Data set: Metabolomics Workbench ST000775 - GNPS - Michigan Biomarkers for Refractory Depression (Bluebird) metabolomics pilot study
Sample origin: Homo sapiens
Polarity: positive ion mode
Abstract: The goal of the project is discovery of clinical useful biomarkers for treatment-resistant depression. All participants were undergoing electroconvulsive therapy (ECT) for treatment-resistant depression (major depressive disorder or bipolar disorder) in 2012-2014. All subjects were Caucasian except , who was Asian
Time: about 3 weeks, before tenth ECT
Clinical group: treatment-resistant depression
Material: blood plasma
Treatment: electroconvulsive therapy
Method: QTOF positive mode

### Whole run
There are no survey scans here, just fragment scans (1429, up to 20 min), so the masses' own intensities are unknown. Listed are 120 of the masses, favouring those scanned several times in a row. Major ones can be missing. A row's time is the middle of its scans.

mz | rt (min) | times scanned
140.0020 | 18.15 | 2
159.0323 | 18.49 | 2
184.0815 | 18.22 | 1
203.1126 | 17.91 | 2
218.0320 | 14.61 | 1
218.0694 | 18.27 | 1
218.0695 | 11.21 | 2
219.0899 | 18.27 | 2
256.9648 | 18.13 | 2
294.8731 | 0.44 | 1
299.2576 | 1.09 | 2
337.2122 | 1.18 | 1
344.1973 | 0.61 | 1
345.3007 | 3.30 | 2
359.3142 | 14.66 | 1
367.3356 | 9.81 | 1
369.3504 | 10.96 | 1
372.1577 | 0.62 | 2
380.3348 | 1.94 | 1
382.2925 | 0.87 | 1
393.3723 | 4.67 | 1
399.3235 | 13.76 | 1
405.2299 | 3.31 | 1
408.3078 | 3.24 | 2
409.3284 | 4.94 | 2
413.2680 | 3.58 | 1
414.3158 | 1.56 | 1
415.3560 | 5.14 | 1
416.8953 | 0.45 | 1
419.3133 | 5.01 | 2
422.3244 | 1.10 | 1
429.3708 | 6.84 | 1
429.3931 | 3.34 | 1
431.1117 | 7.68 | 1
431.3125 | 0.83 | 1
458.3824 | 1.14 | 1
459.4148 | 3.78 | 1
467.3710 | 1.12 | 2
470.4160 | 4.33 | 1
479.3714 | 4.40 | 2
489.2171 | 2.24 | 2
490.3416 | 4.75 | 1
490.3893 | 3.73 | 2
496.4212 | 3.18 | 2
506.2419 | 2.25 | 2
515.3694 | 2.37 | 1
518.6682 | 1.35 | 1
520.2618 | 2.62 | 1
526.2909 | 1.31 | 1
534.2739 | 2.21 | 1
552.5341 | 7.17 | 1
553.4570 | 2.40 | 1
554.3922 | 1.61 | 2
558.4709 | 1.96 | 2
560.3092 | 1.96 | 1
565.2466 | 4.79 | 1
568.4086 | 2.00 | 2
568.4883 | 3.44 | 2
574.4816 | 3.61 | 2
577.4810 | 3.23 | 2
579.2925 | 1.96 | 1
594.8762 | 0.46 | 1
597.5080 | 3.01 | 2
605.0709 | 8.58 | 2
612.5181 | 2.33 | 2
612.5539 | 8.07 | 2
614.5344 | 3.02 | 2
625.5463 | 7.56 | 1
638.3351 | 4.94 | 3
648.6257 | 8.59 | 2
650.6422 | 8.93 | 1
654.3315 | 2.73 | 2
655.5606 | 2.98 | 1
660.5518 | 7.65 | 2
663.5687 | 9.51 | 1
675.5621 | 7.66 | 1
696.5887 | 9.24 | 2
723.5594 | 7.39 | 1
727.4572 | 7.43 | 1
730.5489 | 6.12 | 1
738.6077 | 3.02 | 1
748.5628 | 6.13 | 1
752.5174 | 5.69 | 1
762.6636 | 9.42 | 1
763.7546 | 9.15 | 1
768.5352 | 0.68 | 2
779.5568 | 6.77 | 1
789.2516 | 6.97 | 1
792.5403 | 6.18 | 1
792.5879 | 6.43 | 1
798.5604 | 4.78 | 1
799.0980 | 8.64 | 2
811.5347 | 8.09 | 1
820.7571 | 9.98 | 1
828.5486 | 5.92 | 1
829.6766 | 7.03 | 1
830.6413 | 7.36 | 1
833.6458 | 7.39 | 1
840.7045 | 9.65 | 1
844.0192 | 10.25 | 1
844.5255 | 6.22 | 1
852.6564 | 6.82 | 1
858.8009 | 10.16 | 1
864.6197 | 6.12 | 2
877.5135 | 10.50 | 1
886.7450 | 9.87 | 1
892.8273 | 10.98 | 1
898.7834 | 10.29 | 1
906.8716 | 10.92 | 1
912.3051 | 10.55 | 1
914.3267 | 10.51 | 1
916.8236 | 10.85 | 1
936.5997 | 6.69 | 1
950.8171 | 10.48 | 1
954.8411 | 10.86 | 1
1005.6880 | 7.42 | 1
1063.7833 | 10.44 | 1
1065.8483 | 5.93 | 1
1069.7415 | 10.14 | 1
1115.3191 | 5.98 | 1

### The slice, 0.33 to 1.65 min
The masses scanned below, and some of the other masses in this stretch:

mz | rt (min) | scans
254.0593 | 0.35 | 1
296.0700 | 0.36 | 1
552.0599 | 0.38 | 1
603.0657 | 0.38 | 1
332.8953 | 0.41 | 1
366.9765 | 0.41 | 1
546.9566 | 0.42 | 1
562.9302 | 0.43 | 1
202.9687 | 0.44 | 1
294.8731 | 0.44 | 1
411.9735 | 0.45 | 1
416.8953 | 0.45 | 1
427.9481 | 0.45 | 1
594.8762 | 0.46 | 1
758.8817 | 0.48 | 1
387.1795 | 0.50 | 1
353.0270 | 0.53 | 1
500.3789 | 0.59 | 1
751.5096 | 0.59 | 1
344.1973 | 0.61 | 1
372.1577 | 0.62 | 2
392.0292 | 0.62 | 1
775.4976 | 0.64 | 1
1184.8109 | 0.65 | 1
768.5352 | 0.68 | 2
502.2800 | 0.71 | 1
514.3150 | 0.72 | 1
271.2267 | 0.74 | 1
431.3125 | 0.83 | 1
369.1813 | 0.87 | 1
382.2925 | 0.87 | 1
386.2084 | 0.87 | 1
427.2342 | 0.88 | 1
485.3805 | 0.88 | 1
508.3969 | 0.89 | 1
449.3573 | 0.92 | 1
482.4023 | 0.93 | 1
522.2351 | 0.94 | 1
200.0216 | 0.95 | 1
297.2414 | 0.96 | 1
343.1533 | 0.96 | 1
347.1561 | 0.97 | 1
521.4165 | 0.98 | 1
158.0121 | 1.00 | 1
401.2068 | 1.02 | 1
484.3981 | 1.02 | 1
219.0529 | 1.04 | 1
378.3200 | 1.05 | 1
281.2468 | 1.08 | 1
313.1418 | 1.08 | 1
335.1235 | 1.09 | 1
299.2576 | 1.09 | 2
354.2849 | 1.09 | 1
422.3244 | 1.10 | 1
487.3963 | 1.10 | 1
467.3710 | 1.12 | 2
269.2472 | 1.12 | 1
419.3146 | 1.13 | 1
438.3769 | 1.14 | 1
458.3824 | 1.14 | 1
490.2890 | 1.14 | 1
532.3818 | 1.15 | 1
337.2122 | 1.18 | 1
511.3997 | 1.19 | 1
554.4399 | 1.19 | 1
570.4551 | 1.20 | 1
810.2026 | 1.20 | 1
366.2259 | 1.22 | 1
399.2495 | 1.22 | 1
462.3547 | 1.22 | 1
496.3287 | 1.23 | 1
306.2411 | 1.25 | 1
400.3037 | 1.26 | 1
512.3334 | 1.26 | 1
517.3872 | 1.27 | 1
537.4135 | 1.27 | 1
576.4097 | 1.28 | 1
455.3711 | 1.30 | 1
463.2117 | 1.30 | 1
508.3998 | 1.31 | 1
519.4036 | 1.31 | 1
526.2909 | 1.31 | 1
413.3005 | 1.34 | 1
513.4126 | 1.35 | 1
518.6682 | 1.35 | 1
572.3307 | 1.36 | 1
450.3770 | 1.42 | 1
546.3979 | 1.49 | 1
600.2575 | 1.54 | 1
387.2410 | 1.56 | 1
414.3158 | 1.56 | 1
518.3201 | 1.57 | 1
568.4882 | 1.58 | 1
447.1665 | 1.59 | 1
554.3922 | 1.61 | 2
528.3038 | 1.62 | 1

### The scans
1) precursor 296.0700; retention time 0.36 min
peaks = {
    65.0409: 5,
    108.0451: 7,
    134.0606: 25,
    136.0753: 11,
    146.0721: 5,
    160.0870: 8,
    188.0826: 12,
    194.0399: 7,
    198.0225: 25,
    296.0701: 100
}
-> Putatively Acetyl-sulfamethoxazole (C12H13N3O4S, [M+H]+): CC(=O)Nc1ccc(S(=O)(=O)Nc2cc(C)on2)cc1 Isomers are not excluded. Belongs to Benzene and substituted derivatives.
Fragment ions: 108.0451 C6H6NO+ | 134.0606 C8H8NO+ (piece *c1ccc(NC(C)=O)cc1) | 136.0753 C8H10NO+ (piece *c1ccc(NC(C)=O)cc1) | 146.0721 C8H8N3+ | 160.0870 C9H10N3+ | 188.0826 C10H10N3O+ | 198.0225 C8H8NO3S+ (piece *S(=O)(=O)c1ccc(NC(C)=O)cc1) | 296.0701 precursor

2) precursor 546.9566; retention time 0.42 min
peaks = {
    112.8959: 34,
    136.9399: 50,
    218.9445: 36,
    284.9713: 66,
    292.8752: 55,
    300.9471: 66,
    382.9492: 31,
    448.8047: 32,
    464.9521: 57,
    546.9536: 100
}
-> Likely inorganic or metal-containing ion. Estimated probability 0.80.

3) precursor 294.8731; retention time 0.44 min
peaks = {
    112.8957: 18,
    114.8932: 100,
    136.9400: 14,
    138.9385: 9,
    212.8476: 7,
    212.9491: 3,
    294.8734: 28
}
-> Likely inorganic or metal-containing ion. Estimated probability 0.80.

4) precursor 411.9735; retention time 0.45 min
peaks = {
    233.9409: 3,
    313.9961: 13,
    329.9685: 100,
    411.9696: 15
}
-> Ranked ion formulas (unconfirmed): C10H10N3O11S2+, score 0.11.

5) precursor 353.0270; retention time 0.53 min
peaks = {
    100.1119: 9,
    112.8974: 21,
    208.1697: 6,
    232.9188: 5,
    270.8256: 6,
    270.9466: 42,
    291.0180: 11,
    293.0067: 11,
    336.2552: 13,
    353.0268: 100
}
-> Precursor loses C2H4O2 to 293.0067. Low-mass fragments fit 100.1119 C6H14N+.

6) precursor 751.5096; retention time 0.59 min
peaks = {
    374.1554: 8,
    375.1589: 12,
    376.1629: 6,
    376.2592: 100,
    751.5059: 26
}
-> Tentative composition C42H67N6O6+. Estimated probability 0.81.
Fragment ions: 374.1554 C27H20NO+ | 751.5059 precursor

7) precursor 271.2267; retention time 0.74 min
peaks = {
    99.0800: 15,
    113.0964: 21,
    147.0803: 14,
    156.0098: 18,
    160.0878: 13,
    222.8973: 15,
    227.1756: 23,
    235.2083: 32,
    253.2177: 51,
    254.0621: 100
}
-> Tentative composition C16H31O3+.

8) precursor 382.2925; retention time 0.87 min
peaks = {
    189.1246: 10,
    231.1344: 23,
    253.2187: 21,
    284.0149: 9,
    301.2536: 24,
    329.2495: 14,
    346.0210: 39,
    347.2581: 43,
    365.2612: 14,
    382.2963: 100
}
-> Tentative composition C22H40NO4+.

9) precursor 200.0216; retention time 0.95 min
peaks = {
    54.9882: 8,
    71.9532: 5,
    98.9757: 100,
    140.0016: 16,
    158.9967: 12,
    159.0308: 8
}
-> Likely calcium adduct ion: CaC6H10NO4+. Estimated probability 0.80.

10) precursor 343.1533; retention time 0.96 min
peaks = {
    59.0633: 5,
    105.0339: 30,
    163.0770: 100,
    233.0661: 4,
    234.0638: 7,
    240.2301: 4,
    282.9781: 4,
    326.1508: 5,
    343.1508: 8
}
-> Ion formula C20H23O5+; adduct and structure open. A better scan would help confirm this. Much of the strong signal is not assigned to this ion.

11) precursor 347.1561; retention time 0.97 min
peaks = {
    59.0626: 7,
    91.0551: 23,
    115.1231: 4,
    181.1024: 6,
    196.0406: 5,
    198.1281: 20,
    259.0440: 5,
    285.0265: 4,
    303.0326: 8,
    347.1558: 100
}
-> Low-mass fragments fit 115.1231 C6H15N2+, 91.0551 C7H7+. Possible markers: 91.0551 (benzyl or tropylium).

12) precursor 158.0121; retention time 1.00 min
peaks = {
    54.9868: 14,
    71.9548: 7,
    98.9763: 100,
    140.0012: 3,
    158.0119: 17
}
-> Likely inorganic or metal-containing ion. Estimated probability 0.80.

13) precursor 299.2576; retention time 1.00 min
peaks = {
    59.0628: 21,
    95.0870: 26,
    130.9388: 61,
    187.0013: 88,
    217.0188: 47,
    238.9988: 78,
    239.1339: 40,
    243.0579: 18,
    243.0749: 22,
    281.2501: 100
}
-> Tentative composition C18H35O3+. Much of the strong signal is not assigned to this ion.

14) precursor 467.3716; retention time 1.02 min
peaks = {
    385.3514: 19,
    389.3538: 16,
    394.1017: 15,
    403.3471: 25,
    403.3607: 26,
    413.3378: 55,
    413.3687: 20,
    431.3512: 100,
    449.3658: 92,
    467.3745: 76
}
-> Tentative composition C28H51O5+. Estimated probability 0.80.
Fragment ions: 403.3607 C27H47O2+ (loss of CH2O2 + H2O) | 431.3512 C28H47O3+ (loss of 2 H2O) | 449.3658 C28H49O4+ (loss of H2O) | 467.3745 precursor

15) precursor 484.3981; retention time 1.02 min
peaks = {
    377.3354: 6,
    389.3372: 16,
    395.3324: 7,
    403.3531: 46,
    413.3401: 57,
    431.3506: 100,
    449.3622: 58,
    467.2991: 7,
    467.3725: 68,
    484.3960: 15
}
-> Tentative composition C28H54NO5+. Estimated probability 0.69.
Fragment ions: 395.3324 C28H43O+ | 413.3401 C28H45O2+ | 431.3506 C28H47O3+ (loss of 2 H2O + NH3) | 449.3622 C28H49O4+ (loss of H2O + NH3) | 467.3725 C28H51O5+ (loss of NH3) | 484.3960 precursor

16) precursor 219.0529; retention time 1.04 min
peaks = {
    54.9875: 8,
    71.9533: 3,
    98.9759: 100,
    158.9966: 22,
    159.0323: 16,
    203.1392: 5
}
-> Likely metal adduct ion. Estimated probability 0.60.

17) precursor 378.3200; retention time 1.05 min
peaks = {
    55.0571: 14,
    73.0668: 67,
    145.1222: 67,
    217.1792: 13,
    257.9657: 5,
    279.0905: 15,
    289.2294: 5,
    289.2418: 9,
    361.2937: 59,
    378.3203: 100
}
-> Tentative composition C20H44NO5+. Estimated probability 0.63.
Ranked candidates: 47% 1,6,11,16,21-pentaoxacyclopentacosane, C1CCOCCCCOCCCCOCCCCOCCCCOC1 as [M+NH4]+ | 4% 4-[4-[4-[4-(4-aminobutoxy)butoxy]butoxy]butoxy]butan-1-ol, NCCCCOCCCCOCCCCOCCCCOCCCCO as [M+H]+ | 49% none of these
Fragment ions: 145.1222 C8H17O2+ | 217.1792 C12H25O3+ | 361.2937 C20H41O5+ (loss of NH3) | 378.3203 precursor

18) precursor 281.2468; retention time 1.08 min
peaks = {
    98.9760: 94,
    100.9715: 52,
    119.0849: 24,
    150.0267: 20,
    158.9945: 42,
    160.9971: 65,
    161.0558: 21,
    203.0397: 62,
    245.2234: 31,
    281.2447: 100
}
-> Not annotated.

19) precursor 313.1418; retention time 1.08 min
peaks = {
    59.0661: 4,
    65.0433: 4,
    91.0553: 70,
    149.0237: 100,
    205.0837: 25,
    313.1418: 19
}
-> [M+H]+ of C19H20O4; probably Benzyl butyl phthalate, CCCCOC(=O)c1ccccc1C(=O)OCc1ccccc1 or a near isomer. Estimated probability 0.81. Class: Benzene and substituted derivatives.
Ranked candidates for C19H20O4 [M+H]+: 45% Benzyl butyl phthalate, CCCCOC(=O)c1ccccc1C(=O)OCc1ccccc1 | 55% none of these
Fragment ions: 91.0553 C7H7+ | 149.0237 C8H5O3+ | 313.1418 precursor

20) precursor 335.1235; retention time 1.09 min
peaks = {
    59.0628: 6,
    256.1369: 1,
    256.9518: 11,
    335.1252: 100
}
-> Ion formula C19H20NaO4+; adduct and structure open. This ion alone may not settle the call.

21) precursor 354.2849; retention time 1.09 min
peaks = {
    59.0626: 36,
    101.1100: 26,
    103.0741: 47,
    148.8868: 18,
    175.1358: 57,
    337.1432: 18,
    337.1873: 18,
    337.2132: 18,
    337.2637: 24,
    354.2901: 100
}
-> Unassigned.

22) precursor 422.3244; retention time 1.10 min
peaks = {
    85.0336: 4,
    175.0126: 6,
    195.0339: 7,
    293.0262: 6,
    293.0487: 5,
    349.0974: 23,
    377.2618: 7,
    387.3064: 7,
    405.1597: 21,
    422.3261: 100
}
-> Not annotated.

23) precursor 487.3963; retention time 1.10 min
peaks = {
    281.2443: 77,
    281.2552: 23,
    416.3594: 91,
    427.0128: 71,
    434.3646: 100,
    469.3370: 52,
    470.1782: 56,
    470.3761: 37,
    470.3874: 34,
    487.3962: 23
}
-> Unknown.

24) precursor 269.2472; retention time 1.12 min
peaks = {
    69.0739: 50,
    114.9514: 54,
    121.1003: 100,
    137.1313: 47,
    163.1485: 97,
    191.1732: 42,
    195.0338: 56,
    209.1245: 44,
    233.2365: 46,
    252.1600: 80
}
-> Not annotated.

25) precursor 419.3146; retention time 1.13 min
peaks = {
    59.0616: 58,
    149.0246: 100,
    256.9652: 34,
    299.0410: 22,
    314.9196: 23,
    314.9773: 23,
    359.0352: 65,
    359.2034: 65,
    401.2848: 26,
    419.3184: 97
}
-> Ion C26H43O4+, likely [M+H]+ of C26H42O4; structure open.

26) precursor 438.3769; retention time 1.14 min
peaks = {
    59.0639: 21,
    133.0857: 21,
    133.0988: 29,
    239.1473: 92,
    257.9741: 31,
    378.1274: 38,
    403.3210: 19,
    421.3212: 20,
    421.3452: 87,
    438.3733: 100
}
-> Unassigned.

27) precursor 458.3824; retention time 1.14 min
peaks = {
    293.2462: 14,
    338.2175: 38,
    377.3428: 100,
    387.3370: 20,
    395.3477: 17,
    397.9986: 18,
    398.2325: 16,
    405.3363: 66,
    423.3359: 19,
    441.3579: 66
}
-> Ranked ion formulas (unconfirmed): C26H52NO5+, score 0.82. Top candidate: [M+NH4]+ of C26H48O5. Under C26H52NO5+: fragment formulas: 441.3579 C26H49O5+, 405.3363 C26H45O3+, 377.3428 C25H45O2+. Precursor loses NH3 to 441.3579.

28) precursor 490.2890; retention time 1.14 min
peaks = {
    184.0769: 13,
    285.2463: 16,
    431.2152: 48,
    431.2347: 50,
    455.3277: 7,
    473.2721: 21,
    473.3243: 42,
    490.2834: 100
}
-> Tentative composition C22H46NNaO7P+.

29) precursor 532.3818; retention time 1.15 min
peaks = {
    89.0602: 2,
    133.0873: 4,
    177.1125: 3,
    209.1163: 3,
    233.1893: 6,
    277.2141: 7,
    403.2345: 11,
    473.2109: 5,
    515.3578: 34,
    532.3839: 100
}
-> [M+NH4]+ of C28H50O8, probably CC(C)(C)CC(C)(C)c1ccc(OCCOCCOCCOCCOCCOCCOCCO)cc1. Estimated probability 0.72. Class: Benzene and substituted derivatives.
Ranked candidates for C28H50O8 [M+NH4]+: 72% CC(C)(C)CC(C)(C)c1ccc(OCCOCCOCCOCCOCCOCCOCCO)cc1 | 3% CCCCCC(C)(C)c1ccc(OCCOCCOCCOCCOCCOCCOCCO)cc1 | 25% none of these
Fragment ions: 233.1893 C16H25O+ (piece *CCOc1ccc(C(C)(C)CC(C)(C)C)cc1) | 403.2345 C20H35O8+ (piece *c1ccc(OCCOCCOCCOCCOCCOCCOCCO)cc1) | 515.3578 C28H51O8+ (loss of NH3) | 532.3839 precursor

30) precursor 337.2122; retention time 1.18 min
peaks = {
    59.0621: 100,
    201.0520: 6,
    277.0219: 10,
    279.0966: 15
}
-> Tentative composition C18H34KO3+. This ion alone may not settle the call. Much of the strong signal is not assigned to this ion.

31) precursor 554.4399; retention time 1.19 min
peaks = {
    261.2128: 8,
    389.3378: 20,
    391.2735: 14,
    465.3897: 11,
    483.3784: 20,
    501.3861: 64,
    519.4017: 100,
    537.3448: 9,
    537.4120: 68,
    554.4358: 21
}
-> Tentative composition C32H60NO6+. A better scan would help confirm this.

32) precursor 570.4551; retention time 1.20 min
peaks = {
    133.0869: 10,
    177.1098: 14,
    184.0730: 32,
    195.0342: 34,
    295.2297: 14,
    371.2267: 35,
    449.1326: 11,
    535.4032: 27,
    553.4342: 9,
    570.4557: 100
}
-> Precursor loses NH3 to 553.4342. Low-mass fragments fit 133.0869 C6H13O3+. Possible markers: 133.0869 (polyethylene glycol unit).

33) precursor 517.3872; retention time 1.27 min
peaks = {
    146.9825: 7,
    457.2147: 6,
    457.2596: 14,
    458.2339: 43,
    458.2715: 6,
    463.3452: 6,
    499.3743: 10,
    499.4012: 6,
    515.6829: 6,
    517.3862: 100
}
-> Tentative composition C32H53O5+. This ion alone may not settle the call.

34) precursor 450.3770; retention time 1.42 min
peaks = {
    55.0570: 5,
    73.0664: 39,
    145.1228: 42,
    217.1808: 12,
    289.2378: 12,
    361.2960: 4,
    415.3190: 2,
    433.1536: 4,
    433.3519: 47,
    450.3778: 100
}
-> [M+NH4]+ of C24H48O6; best candidate, uncertain: 1,6,11,16,21,26-hexaoxacyclotriacontane, C1CCOCCCCOCCCCOCCCCOCCCCOCCCCOC1. A better scan would help confirm this. Estimated probability 0.56.
Ranked candidates for C24H48O6 [M+NH4]+: 56% 1,6,11,16,21,26-hexaoxacyclotriacontane, C1CCOCCCCOCCCCOCCCCOCCCCOCCCCOC1 | 44% none of these
Fragment ions: 145.1228 C8H17O2+ | 217.1808 C12H25O3+ | 289.2378 C16H33O4+ | 361.2960 C20H41O5+ (loss of C4H11NO) | 433.3519 C24H49O6+ (loss of NH3) | 450.3778 precursor

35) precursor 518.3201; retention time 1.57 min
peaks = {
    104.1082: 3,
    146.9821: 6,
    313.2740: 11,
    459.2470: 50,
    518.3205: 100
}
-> Ion formula C24H50NNaO7P+; adduct and structure open. Estimated probability 1.00.
Fragment ions: 104.1082 C5H14NO+ | 146.9821 C2H5NaO4P+ | 313.2740 C19H37O3+ | 459.2470 C21H41NaO7P+ (loss of C3H9N) | 518.3205 precursor

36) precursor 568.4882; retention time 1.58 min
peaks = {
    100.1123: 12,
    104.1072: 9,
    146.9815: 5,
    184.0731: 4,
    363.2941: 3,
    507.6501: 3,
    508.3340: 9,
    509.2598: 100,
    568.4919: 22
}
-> Low-mass fragments fit 104.1072 C5H14NO+, 100.1123 C6H14N+.

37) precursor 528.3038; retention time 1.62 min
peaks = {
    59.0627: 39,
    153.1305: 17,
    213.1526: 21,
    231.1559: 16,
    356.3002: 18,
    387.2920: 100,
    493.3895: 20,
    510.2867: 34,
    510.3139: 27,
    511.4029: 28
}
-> Lipid: LPE 22:5 (C27H46NO7P, [M+H]+).
Fragment ions: 213.1526 C15H19N+• | 387.2920 C25H39O3+

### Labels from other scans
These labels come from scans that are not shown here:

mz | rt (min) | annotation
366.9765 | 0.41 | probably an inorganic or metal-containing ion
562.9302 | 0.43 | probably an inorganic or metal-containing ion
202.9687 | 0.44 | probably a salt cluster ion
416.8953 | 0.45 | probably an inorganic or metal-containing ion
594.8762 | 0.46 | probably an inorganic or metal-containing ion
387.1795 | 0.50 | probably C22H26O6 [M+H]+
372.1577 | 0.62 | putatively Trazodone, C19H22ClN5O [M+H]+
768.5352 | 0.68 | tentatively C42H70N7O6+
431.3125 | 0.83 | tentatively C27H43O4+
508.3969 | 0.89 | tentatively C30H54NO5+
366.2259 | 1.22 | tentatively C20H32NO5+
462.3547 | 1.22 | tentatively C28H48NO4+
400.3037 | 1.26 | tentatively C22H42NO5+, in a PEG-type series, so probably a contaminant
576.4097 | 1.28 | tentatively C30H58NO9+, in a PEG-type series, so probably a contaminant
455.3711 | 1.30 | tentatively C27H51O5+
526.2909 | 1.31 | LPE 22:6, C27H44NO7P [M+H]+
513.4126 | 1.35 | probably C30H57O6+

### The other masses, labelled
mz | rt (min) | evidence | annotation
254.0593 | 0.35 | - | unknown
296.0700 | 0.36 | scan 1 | putatively Acetyl-sulfamethoxazole, C12H13N3O4S [M+H]+
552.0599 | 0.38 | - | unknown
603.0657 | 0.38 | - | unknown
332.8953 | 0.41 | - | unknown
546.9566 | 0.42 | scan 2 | probably an inorganic or metal-containing ion
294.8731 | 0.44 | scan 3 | probably an inorganic or metal-containing ion
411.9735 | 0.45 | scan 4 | unknown
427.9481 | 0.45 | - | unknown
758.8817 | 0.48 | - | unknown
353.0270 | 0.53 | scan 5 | unknown
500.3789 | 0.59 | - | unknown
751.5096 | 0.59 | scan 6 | tentatively C42H67N6O6+
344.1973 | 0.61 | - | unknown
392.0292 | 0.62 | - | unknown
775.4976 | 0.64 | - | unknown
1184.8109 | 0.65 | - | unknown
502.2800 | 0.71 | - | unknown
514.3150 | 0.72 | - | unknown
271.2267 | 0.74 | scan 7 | tentatively C16H31O3+
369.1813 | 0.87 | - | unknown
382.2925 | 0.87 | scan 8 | tentatively C22H40NO4+
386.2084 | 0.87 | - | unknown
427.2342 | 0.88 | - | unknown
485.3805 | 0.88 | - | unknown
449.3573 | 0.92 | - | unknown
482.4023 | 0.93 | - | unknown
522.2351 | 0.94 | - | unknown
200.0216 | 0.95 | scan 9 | probably a calcium adduct ion
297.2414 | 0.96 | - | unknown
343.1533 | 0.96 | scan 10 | probably C20H23O5+ (the spectrum may be mixed)
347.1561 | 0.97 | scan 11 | unknown
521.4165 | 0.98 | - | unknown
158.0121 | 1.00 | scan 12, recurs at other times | probably an inorganic or metal-containing ion (perhaps background, or a peak's tail)
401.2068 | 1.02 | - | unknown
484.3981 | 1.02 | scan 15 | tentatively C28H54NO5+
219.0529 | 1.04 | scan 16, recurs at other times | probably a metal adduct ion (perhaps background, or a peak's tail)
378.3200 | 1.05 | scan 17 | tentatively C20H44NO5+
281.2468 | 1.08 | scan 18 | unknown
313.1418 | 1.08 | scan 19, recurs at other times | likely Benzyl butyl phthalate or an isomer, C19H20O4 [M+H]+, usually a lab contaminant (perhaps background, or a peak's tail)
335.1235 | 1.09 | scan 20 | probably C19H20NaO4+
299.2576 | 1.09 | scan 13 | tentatively C18H35O3+ (the spectrum may be mixed)
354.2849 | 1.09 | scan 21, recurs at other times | unknown (perhaps background, or a peak's tail)
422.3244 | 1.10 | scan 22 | unknown
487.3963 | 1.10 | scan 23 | unknown
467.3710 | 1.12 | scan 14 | tentatively C28H51O5+
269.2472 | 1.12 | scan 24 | unknown
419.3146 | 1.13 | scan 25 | probably C26H42O4 [M+H]+
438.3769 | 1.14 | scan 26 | unknown
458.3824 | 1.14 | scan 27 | unknown
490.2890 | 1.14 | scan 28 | tentatively C22H46NNaO7P+
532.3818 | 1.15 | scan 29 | likely CC(C)(C)CC(C)(C)c1ccc(OCCOCCOCCOCCOCCOCCOCCO)cc1, C28H50O8 [M+NH4]+, usually a lab contaminant
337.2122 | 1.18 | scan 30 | tentatively C18H34KO3+ (the spectrum may be mixed)
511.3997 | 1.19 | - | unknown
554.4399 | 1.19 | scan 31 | tentatively C32H60NO6+
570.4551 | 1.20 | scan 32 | unknown
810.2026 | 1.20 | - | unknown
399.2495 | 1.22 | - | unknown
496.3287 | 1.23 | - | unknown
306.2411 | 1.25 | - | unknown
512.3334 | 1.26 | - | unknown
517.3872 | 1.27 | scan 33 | tentatively C32H53O5+
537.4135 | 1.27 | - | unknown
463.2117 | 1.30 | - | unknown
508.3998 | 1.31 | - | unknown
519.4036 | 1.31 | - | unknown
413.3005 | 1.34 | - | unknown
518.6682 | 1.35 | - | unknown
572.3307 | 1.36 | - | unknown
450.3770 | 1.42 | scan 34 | tentatively 1,6,11,16,21,26-hexaoxacyclotriacontane, C24H48O6 [M+NH4]+, usually a lab contaminant
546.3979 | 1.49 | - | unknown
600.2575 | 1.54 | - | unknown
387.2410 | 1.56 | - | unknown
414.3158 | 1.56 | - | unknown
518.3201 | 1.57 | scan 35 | C24H50NNaO7P+
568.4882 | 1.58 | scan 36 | unknown
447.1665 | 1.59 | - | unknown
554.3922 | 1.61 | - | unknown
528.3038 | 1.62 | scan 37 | LPE 22:5, C27H46NO7P [M+H]+